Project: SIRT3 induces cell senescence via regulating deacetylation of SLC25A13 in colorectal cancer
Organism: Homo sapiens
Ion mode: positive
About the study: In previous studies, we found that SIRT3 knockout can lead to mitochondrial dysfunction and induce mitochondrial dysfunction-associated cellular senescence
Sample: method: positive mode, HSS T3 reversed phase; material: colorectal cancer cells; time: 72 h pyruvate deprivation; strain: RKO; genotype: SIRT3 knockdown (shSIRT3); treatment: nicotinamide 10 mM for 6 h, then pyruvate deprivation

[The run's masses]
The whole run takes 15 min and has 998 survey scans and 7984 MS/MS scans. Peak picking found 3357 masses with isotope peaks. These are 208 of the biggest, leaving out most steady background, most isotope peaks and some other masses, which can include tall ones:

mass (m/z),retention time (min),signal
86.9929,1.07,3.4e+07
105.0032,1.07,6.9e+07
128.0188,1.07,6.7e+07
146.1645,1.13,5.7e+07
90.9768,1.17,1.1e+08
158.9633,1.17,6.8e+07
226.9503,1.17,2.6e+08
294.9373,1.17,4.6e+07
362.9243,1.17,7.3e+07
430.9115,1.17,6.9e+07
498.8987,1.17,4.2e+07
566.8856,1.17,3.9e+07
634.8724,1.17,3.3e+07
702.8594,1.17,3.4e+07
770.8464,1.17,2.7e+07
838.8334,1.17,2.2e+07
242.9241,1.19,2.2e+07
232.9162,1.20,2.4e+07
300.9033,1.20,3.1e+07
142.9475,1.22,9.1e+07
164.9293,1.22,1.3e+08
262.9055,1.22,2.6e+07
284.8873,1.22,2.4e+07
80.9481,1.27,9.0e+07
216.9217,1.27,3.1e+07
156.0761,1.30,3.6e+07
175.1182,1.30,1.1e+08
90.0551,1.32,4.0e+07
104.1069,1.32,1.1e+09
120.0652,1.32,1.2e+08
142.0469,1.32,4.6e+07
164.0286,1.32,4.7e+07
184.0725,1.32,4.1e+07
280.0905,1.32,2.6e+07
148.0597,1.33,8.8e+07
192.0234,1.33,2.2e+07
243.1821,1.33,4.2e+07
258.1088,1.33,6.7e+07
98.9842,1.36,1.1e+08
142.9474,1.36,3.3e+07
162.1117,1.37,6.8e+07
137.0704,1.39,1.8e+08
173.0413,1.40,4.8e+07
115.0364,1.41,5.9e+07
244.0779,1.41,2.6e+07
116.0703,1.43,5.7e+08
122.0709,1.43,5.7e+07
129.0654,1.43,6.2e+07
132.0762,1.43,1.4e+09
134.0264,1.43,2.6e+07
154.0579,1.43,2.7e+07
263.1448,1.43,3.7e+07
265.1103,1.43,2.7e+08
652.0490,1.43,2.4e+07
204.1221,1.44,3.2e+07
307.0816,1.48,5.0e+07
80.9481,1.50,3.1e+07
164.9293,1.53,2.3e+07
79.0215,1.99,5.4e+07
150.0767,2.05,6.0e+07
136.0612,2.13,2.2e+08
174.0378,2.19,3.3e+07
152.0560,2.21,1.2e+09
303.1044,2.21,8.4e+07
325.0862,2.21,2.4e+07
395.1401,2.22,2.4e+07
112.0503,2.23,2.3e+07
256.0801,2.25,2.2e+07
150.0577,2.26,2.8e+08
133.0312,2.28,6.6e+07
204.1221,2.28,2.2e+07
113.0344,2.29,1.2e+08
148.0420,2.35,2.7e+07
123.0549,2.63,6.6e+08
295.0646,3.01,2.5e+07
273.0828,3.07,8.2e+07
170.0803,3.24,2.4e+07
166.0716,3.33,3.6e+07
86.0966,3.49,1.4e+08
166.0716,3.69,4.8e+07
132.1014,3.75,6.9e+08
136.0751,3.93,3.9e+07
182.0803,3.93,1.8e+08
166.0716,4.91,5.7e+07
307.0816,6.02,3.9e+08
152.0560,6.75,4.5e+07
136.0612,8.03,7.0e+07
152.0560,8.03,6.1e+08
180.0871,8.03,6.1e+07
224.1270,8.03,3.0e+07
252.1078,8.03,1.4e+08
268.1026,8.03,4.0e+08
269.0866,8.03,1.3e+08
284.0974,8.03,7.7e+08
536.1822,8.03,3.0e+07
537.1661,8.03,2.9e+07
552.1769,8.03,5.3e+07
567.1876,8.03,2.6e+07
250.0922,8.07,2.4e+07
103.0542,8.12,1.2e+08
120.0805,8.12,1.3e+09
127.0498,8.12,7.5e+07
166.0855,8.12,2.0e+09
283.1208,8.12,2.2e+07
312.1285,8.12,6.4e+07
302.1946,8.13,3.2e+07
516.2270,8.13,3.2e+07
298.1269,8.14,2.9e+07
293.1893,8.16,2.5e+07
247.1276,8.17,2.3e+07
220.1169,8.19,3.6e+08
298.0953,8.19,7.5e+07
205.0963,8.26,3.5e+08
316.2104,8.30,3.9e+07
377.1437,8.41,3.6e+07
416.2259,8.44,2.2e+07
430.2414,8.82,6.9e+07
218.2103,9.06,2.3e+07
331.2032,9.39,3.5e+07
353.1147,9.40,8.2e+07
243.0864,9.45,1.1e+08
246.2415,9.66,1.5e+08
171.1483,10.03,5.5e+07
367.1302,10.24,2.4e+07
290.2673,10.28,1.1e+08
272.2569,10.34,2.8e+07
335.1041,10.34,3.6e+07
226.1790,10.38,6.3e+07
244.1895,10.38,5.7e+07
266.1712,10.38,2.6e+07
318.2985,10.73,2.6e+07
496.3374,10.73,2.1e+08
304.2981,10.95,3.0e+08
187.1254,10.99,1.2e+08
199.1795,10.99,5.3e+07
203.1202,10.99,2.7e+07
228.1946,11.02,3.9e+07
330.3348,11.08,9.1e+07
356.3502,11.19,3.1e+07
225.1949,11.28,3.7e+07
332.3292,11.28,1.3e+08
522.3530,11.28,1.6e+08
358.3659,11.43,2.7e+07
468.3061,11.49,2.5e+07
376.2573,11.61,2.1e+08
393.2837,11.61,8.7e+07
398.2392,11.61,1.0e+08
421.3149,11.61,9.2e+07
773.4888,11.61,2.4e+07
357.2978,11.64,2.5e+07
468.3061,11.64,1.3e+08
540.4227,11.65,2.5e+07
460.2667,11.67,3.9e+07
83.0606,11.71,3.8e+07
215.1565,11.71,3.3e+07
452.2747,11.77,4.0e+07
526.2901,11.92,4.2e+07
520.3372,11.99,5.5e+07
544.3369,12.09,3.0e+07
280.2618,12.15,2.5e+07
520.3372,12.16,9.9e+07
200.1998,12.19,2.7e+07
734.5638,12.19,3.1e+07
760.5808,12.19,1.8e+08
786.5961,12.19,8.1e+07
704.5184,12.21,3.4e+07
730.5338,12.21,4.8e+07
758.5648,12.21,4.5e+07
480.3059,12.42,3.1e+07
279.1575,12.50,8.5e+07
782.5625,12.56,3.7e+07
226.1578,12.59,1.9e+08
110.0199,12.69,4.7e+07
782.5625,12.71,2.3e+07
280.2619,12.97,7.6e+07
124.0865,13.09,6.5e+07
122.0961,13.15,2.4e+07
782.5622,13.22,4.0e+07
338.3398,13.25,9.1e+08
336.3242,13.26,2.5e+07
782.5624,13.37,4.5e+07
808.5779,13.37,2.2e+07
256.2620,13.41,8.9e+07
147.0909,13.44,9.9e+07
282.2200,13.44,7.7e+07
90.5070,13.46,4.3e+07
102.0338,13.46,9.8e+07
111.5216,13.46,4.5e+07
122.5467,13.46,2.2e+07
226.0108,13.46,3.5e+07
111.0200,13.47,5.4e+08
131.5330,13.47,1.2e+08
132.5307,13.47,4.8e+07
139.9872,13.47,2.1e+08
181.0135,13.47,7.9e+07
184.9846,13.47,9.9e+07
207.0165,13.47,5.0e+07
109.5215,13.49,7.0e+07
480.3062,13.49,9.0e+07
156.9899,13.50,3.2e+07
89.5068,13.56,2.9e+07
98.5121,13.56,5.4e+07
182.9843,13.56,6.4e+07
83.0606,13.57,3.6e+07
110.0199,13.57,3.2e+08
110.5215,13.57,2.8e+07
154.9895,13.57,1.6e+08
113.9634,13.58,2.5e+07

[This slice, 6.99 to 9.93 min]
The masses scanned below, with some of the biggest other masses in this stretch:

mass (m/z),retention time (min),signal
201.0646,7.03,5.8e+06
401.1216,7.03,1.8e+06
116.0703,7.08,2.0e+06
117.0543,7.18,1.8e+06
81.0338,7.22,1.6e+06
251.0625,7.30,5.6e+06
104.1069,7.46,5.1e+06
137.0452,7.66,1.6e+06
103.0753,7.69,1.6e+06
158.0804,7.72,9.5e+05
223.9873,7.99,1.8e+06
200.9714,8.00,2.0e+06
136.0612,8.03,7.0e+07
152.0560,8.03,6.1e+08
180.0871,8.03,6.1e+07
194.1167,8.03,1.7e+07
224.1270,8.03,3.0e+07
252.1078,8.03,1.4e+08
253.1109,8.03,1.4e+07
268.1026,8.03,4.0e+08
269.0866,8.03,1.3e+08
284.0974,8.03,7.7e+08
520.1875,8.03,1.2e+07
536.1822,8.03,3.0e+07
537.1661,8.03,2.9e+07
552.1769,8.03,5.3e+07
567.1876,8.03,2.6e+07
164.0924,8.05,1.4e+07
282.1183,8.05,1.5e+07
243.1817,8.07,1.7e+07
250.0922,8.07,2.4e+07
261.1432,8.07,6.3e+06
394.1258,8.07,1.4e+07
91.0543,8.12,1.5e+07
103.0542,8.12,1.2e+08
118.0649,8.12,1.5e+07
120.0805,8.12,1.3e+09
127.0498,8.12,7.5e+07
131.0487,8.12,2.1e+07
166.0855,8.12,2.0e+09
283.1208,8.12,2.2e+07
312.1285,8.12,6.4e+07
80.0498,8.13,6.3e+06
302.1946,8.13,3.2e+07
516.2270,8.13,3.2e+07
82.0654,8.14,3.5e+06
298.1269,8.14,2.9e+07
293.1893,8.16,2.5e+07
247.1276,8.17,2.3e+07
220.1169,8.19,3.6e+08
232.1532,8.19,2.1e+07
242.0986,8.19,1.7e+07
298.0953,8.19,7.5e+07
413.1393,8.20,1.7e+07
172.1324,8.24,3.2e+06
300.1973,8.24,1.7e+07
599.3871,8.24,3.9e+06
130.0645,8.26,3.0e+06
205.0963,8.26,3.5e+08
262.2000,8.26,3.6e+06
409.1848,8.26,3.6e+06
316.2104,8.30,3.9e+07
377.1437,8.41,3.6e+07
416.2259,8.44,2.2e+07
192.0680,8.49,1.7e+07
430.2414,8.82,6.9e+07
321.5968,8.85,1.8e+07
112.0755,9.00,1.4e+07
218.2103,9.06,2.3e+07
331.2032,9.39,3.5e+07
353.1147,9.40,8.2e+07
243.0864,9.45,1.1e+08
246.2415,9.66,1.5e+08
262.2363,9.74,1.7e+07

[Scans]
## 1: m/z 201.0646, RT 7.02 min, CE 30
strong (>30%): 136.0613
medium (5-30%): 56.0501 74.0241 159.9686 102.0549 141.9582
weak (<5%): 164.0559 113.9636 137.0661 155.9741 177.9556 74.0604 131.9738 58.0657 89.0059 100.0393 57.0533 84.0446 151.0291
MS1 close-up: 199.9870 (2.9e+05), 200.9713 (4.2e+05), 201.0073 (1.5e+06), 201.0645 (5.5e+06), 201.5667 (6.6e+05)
Low-mass fragments fit 136.0613 C5H6N5+, 74.0241 C2H4NO2+. No formula scored well. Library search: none.

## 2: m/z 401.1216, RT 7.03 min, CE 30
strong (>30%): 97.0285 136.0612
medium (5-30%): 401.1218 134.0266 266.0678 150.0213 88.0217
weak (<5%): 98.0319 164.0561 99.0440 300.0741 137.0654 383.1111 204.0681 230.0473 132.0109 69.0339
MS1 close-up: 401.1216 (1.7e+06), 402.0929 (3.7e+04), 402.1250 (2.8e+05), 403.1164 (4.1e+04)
[M+H]+ of C14H20N6O6S; best candidate, uncertain: Nc1ncnc2c1ncn2C1OC(CS(=O)CCC(N)C(=O)O)C(O)C1O. Likely class: 5'-deoxyribonucleosides.
Chance of each structure for C14H20N6O6S [M+H]+: Nc1ncnc2c1ncn2C1OC(CS(=O)CCC(N)C(=O)O)C(O)C1O 64%; other 36%
Peaks: 88.0217: C3H6NS+; 97.0285: C5H5O2+; 134.0266: C4H8NO2S+; 136.0612: C5H6N5+; 150.0213: C4H8NO3S+; 401.1218: C14H21N6O6S+ precursor

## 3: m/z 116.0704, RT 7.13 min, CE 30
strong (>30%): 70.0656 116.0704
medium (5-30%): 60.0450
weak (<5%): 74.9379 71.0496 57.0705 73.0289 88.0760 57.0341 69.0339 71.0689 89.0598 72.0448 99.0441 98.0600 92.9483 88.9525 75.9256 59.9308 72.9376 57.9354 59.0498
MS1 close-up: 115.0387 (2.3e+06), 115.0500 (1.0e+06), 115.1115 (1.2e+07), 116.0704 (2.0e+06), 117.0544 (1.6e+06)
[M+H]+ of C5H9NO2; best candidate, uncertain: Proline, O=C(O)C1CCCN1.
Chance of each structure for C5H9NO2 [M+H]+: Proline, O=C(O)C1CCCN1 68%; other 32%
Peaks: 57.0705: C4H9+; 60.0450: C2H6NO+; 70.0656: C4H8N+; 71.0496: C4H7O+; 116.0704: C5H10NO2+ precursor

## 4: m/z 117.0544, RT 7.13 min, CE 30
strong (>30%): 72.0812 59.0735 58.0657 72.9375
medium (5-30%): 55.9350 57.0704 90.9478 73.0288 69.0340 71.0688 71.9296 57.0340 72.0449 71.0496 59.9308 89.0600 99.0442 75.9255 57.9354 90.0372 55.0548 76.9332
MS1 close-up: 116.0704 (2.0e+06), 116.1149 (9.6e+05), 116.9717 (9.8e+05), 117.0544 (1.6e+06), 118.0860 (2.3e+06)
Tentative composition C5H9O3+. Another ion of the same compound would help confirm this. Much of the strong signal is not assigned to this ion. The spectrum may be mixed.

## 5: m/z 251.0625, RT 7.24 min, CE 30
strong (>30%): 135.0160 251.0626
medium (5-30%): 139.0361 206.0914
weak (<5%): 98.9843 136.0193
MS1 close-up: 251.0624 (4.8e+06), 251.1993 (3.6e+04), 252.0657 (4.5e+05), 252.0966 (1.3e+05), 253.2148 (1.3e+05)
[M+Na]+ of C9H12N2O5; probably deoxyuridine, O=c1ccn(C2CC(O)C(CO)O2)c(=O)[nH]1 or a near isomer.
Chance of each structure for C9H12N2O5 [M+Na]+: deoxyuridine, O=c1ccn(C2CC(O)C(CO)O2)c(=O)[nH]1 32%; other 68%
Peaks: 135.0160: C4H4N2NaO2+; 139.0361: C5H8NaO3+; 251.0626: C9H12N2NaO5+ precursor

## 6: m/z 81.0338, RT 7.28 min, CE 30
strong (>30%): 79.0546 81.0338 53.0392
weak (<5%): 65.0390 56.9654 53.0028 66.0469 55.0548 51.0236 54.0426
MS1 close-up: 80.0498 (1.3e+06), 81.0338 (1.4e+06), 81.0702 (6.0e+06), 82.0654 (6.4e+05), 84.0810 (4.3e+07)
Mass differences fit CO to 53.0392. No formula scored well. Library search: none. The spectrum may be mixed.

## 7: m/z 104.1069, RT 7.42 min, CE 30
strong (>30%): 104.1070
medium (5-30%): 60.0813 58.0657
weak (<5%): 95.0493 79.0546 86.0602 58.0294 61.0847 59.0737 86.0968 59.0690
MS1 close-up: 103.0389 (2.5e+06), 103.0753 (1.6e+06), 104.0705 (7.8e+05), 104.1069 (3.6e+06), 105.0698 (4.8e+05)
Tentatively Choline, C[N+](C)(C)CCO or a related isomer (C5H14NO, [M]+). Likely class: Organonitrogen compounds.
Chance of each structure for C5H14NO [M]+: Choline, C[N+](C)(C)CCO 45%; other 55%
Peaks: 58.0657: C3H8N+; 60.0813: C3H10N+; 104.1070: C5H14NO+ precursor

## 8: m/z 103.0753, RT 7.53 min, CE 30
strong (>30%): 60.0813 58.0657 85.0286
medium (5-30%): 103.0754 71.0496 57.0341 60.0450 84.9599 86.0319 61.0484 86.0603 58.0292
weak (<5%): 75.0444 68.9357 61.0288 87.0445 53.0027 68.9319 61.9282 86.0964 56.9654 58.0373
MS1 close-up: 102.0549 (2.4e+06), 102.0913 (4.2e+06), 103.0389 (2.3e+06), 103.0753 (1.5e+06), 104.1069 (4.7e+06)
Tentative composition C5H11O2+. Another ion of the same compound would help confirm this. Much of the strong signal is not assigned to this ion. The spectrum may be mixed.

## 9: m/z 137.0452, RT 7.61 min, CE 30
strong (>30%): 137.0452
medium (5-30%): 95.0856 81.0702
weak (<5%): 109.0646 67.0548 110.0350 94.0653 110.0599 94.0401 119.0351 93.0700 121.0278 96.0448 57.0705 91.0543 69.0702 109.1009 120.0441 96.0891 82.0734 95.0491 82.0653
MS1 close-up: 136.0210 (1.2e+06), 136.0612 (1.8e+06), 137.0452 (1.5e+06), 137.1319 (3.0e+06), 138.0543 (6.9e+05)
Composition C5H5N4O+; not identified further. The spectrum may be mixed.

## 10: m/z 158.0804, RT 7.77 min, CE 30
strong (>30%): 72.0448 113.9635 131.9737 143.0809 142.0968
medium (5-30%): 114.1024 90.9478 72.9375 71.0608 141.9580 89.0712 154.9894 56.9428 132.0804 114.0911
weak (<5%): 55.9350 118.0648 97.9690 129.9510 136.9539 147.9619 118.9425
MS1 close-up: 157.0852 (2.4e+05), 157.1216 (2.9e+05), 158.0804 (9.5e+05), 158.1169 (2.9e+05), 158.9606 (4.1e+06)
Tentative composition C7H12NO3+. The call may need more than this one scan. Much of the strong signal is not assigned to this ion.

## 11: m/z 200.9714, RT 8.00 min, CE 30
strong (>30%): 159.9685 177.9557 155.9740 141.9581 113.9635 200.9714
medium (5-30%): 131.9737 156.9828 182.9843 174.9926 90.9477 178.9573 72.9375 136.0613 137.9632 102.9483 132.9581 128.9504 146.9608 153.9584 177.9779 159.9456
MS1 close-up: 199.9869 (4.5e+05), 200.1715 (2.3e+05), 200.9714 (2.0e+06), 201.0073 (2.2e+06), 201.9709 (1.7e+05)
Reads as inorganic or metal-containing ion. The spectrum may be mixed.

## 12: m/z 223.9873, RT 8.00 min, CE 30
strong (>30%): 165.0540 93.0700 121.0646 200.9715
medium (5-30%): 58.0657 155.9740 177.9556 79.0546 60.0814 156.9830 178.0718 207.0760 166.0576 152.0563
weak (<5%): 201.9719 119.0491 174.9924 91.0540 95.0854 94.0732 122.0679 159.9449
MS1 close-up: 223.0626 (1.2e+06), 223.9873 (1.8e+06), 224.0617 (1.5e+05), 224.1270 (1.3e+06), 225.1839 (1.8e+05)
No formula scored well. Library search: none.

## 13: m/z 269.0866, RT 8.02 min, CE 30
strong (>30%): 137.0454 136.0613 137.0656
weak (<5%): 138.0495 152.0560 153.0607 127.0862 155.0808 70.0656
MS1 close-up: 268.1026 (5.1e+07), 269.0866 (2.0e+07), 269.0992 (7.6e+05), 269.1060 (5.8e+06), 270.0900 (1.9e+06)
[M+H]+ of C10H12N4O5, probably Inosine, O=c1nc[nH]c2c1ncn2C1OC(CO)C(O)C1O. Likely class: Purine nucleosides.
Chance of each structure for C10H12N4O5 [M+H]+: Inosine, O=c1nc[nH]c2c1ncn2C1OC(CO)C(O)C1O 78%; Allopurinol riboside, OCC1OC(n2ncc3c(O)ncnc32)C(O)C1O 12%; other 10%
Peaks: 137.0454: C5H5N4O+ from *n1cnc2c(=O)nc[nH]c21

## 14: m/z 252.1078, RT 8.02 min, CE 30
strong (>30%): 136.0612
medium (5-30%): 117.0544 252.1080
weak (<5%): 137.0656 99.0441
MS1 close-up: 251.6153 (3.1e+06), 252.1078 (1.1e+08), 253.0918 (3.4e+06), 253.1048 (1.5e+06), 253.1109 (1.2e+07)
[M+H]+ of C10H13N5O3; best candidate, uncertain: Deoxyadenosine, Nc1ncnc2c1ncn2C1CC(O)C(CO)O1.
Chance of each structure for C10H13N5O3 [M+H]+: Deoxyadenosine, Nc1ncnc2c1ncn2C1CC(O)C(CO)O1 56%; 5'-deoxyadenosine, CC1OC(n2cnc3c(N)ncnc32)C(O)C1O 5%; other 39%
Peaks: 117.0544: C5H9O3+; 136.0612: C5H6N5+; 252.1080: C10H14N5O3+ precursor

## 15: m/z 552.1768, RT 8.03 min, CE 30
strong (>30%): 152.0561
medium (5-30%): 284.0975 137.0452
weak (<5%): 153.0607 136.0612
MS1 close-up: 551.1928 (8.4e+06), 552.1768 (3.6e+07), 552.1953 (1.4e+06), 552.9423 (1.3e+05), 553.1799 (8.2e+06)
Low-mass fragments fit 137.0452 C5H5N4O+. Candidate ion formulas, none certain: C20H34N5O9S2+ 0.16. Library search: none.

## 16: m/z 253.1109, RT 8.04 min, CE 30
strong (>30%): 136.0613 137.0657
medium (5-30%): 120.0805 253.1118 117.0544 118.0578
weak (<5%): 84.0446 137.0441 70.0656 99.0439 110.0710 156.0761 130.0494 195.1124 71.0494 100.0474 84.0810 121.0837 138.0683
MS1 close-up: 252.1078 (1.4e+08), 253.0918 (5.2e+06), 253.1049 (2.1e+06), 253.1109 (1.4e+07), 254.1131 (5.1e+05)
[M+H]+ of C10H13N5O3; best candidate, uncertain: Deoxyadenosine, Nc1ncnc2c1ncn2C1CC(O)C(CO)O1. What was isolated is the M+1 isotope of that ion.

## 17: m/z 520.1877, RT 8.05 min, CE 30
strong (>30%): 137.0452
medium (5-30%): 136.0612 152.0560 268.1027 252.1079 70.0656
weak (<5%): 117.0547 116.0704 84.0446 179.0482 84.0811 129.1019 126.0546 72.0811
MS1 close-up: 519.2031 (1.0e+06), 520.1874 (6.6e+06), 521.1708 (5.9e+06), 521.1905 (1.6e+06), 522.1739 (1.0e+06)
Low-mass fragments fit 137.0452 C5H5N4O+, 136.0612 C5H6N5+, 70.0656 C4H8N+. No formula scored well. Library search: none.

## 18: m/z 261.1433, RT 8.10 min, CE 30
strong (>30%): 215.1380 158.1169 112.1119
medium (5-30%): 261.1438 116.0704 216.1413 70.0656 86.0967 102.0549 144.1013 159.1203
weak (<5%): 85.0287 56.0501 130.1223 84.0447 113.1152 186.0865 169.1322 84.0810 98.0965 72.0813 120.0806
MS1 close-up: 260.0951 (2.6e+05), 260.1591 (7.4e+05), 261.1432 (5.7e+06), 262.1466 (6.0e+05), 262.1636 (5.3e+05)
Ion C11H21N2O5+, likely [M+H]+ of C11H20N2O5; structure open.
Chance of each structure for C11H20N2O5 [M+H]+: CC(C)CC(NC(C)C(=O)NCC(=O)O)C(=O)O (in silico) 16%; CC(C)CC(NC(C)C(=O)O)C(=O)NCC(=O)O (in silico) 4%; other 80%
Peaks: 70.0656: C4H8N+; 85.0287: C4H5O2+; 86.0967: C5H12N+; 102.0549: C4H8NO2+; 112.1119: C7H14N+; 116.0704: C5H10NO2+; 144.1013: C7H14NO2+; 158.1169: C8H16NO2+; 215.1380: C10H19N2O3+; 261.1438: C11H21N2O5+ precursor

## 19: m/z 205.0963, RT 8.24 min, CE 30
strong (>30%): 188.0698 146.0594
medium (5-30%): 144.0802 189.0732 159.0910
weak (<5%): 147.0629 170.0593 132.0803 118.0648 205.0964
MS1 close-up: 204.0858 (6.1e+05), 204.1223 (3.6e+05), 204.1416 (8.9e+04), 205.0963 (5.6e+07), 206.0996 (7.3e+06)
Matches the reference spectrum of Tryptophan. Formula C11H12N2O2, ion [M+H]+, structure NC(Cc1c[nH]c2ccccc12)C(=O)O. The spectrum does not separate it from O=C(O)CNCc1c[nH]c2ccccc12.
Peaks: 118.0648: C8H8N+; 132.0803: C9H10N+; 144.0802: C10H10N+; 146.0594: C9H8NO+; 159.0910: C10H11N2+; 170.0593: C11H8NO+; 188.0698: C11H10NO2+; 205.0964: C11H13N2O2+ precursor

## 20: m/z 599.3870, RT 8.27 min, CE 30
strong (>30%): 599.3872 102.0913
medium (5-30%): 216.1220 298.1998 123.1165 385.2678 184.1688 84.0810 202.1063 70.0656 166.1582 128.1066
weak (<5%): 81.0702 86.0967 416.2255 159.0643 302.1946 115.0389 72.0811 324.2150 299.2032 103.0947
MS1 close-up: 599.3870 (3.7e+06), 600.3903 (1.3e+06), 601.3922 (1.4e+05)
Candidate ion formulas, none certain: C31H55N2O9+ 0.58. If C31H55N2O9+: assigned ions: 385.2678 C20H37N2O5+, 298.1998 C16H28NO4+, 216.1220 C10H18NO4+, 202.1063 C9H16NO4+, 184.1688 C11H22NO+, 166.1582 C11H20N+, 159.0643 C7H11O4+, 128.1066 C7H14NO+, 123.1165 C9H15+, 102.0913 C5H12NO+, 86.0967 C5H12N+, 84.0810 C5H10N+, 81.0702 C6H9+, 70.0656 C4H8N+. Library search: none.

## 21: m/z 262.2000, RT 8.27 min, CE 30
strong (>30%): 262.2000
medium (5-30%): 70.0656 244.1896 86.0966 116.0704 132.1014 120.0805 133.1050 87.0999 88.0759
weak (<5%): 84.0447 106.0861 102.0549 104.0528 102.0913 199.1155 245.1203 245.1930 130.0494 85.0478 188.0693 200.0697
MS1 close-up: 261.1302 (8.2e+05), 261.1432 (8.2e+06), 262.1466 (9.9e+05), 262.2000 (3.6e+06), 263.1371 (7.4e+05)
Tentative composition C13H28NO4+.
Peaks: 70.0656: C4H8N+; 84.0447: C4H6NO+; 86.0966: C5H12N+; 88.0759: C4H10NO+; 102.0549: C4H8NO2+; 102.0913: C5H12NO+; 106.0861: C4H12NO2+; 116.0704: C5H10NO2+; 120.0805: C8H10N+; 130.0494: C5H8NO3+; 132.1014: C6H14NO2+; 244.1896: C13H26NO3+; 262.2000: C13H28NO4+ precursor

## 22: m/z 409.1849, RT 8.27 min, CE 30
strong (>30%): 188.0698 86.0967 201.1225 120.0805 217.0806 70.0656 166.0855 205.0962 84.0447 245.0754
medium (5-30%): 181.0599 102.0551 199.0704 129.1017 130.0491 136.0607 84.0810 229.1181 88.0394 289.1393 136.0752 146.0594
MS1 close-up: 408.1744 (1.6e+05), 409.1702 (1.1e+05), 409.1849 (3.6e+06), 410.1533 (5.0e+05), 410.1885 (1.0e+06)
Appears at about the same time as scan 19, and the two masses fit one molecule, C11H12N2O2, as [M+H]+ there and [2M+H]+ here. The ion is then C22H25N4O4+.
Chance of each structure: Tryptophan, NC(Cc1c[nH]c2ccccc12)C(=O)O as [2M+H]+ 20%; NCC(=O)NC(Cc1ccccc1)C(=O)NC(Cc1c[nH]c2ccccc12)C(=O)O as [M+H]+ 7%; other 73%
Peaks: 70.0656: C4H8N+; 84.0447: C4H6NO+; 84.0810: C5H10N+; 86.0967: C5H12N+; 88.0394: C3H6NO2+; 102.0551: C4H8NO2+; 120.0805: C8H10N+; 129.1017: C6H13N2O+; 130.0491: C5H8NO3+; 136.0607: C4H10NO4+; 136.0752: C8H10NO+; 146.0594: C9H8NO+; 166.0855: C9H12NO2+; 181.0599: C8H9N2O3+; 188.0698: C11H10NO2+; 199.0704: C8H11N2O4+; 201.1225: C9H17N2O3+; 205.0962: C11H13N2O2+; 229.1181: C10H17N2O4+

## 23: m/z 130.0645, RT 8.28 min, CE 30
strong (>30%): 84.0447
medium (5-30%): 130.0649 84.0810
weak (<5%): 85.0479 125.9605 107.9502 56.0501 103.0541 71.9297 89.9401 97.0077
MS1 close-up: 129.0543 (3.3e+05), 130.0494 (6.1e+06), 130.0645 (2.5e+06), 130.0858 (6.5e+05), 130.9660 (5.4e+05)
Tentative composition C9H8N+. Possibly formed in the source. Much of the strong signal is not assigned to this ion. The spectrum may be mixed.

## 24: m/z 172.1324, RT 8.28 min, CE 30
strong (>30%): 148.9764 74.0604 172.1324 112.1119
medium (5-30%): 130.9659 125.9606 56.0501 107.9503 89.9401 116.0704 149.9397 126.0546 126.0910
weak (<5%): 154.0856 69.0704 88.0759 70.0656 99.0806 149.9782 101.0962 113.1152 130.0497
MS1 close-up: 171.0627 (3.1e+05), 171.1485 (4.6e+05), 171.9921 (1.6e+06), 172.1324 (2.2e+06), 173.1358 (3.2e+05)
Composition C9H18NO2+; not identified further. This scan alone may not settle the call.

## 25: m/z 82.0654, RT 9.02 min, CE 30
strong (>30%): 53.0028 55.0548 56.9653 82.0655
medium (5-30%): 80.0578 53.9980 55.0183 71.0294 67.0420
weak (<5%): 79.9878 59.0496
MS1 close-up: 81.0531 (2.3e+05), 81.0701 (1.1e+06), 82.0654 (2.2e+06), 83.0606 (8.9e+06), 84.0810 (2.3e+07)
Mass differences fit HCN to 55.0548. No formula scored well. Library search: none.

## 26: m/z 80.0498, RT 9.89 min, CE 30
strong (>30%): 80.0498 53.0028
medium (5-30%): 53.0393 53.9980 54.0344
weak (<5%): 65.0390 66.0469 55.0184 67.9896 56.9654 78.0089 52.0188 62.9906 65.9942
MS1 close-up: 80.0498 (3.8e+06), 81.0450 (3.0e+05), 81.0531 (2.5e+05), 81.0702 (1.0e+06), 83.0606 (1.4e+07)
Mass differences fit HCN to 53.0393. Low-mass fragments fit 65.0390 C5H5+. No formula scored well. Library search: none.

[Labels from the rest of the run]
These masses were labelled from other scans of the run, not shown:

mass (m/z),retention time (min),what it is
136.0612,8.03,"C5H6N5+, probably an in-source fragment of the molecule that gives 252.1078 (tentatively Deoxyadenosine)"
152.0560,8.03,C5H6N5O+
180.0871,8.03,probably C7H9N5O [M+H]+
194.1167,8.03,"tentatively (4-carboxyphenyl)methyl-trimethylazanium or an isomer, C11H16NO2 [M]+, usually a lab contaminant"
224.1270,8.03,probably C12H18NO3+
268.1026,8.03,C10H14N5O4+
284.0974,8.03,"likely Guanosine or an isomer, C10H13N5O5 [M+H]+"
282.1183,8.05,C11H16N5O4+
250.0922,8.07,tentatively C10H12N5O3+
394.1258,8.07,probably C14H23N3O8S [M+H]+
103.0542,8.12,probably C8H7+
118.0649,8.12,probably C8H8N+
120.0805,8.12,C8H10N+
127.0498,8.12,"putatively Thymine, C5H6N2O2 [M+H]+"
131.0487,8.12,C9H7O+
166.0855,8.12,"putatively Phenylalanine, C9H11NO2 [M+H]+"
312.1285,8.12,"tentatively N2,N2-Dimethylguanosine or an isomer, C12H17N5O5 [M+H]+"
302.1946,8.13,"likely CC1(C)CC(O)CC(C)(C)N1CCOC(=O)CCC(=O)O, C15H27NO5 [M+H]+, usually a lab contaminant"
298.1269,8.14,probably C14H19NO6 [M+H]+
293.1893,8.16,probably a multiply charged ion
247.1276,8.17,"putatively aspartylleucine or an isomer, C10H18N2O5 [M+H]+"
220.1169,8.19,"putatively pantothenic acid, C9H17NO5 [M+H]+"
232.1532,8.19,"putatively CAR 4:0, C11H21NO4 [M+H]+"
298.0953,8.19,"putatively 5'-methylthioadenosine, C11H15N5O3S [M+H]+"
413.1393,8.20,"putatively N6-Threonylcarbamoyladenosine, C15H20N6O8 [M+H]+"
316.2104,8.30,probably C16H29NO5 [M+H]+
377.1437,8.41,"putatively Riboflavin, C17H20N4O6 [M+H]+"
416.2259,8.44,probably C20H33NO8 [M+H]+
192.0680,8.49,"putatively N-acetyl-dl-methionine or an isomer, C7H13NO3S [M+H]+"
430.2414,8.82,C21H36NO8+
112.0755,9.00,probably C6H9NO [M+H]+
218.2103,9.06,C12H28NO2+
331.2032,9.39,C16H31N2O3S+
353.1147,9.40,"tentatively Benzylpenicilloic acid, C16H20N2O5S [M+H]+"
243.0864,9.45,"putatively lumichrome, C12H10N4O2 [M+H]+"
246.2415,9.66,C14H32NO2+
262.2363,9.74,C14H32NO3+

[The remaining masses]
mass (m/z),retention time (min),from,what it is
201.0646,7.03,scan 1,unassigned
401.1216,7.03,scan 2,"tentatively Nc1ncnc2c1ncn2C1OC(CS(=O)CCC(N)C(=O)O)C(O)C1O, C14H20N6O6S [M+H]+"
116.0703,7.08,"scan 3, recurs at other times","tentatively Proline, C5H9NO2 [M+H]+ (perhaps background, or a peak's tail)"
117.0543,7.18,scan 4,tentatively C5H9O3+ (the spectrum may be mixed)
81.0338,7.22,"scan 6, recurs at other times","unassigned (perhaps background, or a peak's tail)"
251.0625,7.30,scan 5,"likely deoxyuridine or an isomer, C9H12N2O5 [M+Na]+"
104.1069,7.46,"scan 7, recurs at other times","tentatively Choline or an isomer, C5H14NO [M]+ (perhaps background, or a peak's tail)"
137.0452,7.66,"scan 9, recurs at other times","probably C5H5N4O+ (the spectrum may be mixed) (perhaps background, or a peak's tail)"
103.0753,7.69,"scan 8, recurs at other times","tentatively C5H11O2+ (the spectrum may be mixed) (perhaps background, or a peak's tail)"
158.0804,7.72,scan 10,tentatively C7H12NO3+ (the spectrum may be mixed)
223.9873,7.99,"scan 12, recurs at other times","unassigned (perhaps background, or a peak's tail)"
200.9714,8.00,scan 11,probably an inorganic or metal-containing ion
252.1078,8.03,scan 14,"tentatively Deoxyadenosine, C10H13N5O3 [M+H]+"
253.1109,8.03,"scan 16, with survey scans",probably an isotope peak of 252.1078
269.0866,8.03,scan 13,"likely Inosine, C10H12N4O5 [M+H]+"
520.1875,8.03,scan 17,unassigned
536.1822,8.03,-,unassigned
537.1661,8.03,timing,probably [2M+H]+ of the molecule that gives 269.0866 (likely Inosine)
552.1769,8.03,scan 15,unassigned
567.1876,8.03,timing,probably [2M+H]+ of the molecule that gives 284.0974 (likely Guanosine or an isomer)
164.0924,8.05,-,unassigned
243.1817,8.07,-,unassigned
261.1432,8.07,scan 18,probably C11H20N2O5 [M+H]+
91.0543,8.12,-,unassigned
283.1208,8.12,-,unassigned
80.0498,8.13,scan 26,unassigned
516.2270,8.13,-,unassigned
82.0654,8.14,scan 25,unassigned
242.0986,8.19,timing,probably [M+Na]+ of the molecule that gives 220.1169 (putatively pantothenic acid)
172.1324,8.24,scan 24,probably C9H18NO2+
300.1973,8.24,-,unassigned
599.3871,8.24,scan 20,unassigned
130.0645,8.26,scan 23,tentatively C9H8N+ (the spectrum may be mixed)
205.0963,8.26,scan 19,"putatively Tryptophan or an isomer, C11H12N2O2 [M+H]+"
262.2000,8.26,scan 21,tentatively C13H28NO4+
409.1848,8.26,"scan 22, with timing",probably [2M+H]+ of the molecule that gives 205.0963 (putatively Tryptophan or an isomer)
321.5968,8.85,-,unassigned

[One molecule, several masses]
- At 8.03 min, 2 masses probably come from one molecule, likely Inosine (C10H12N4O5): 269.0866 [M+H]+ and 537.1661 [2M+H]+.
- At 8.03 min, 2 masses probably come from one molecule, likely Guanosine or an isomer (C10H13N5O5): 284.0974 [M+H]+ and 567.1876 [2M+H]+.
- At 8.03 min, 2 masses probably come from one molecule, tentatively Deoxyadenosine (C10H13N5O3): 252.1078 [M+H]+ and 136.0612 fragment.
- At 8.19 min, 2 masses probably come from one molecule, putatively pantothenic acid (C9H17NO5): 220.1169 [M+H]+ and 242.0986 [M+Na]+.
- At 8.26 min, 2 masses probably come from one molecule, putatively Tryptophan or an isomer (C11H12N2O2): 205.0963 [M+H]+ and 409.1848 [2M+H]+.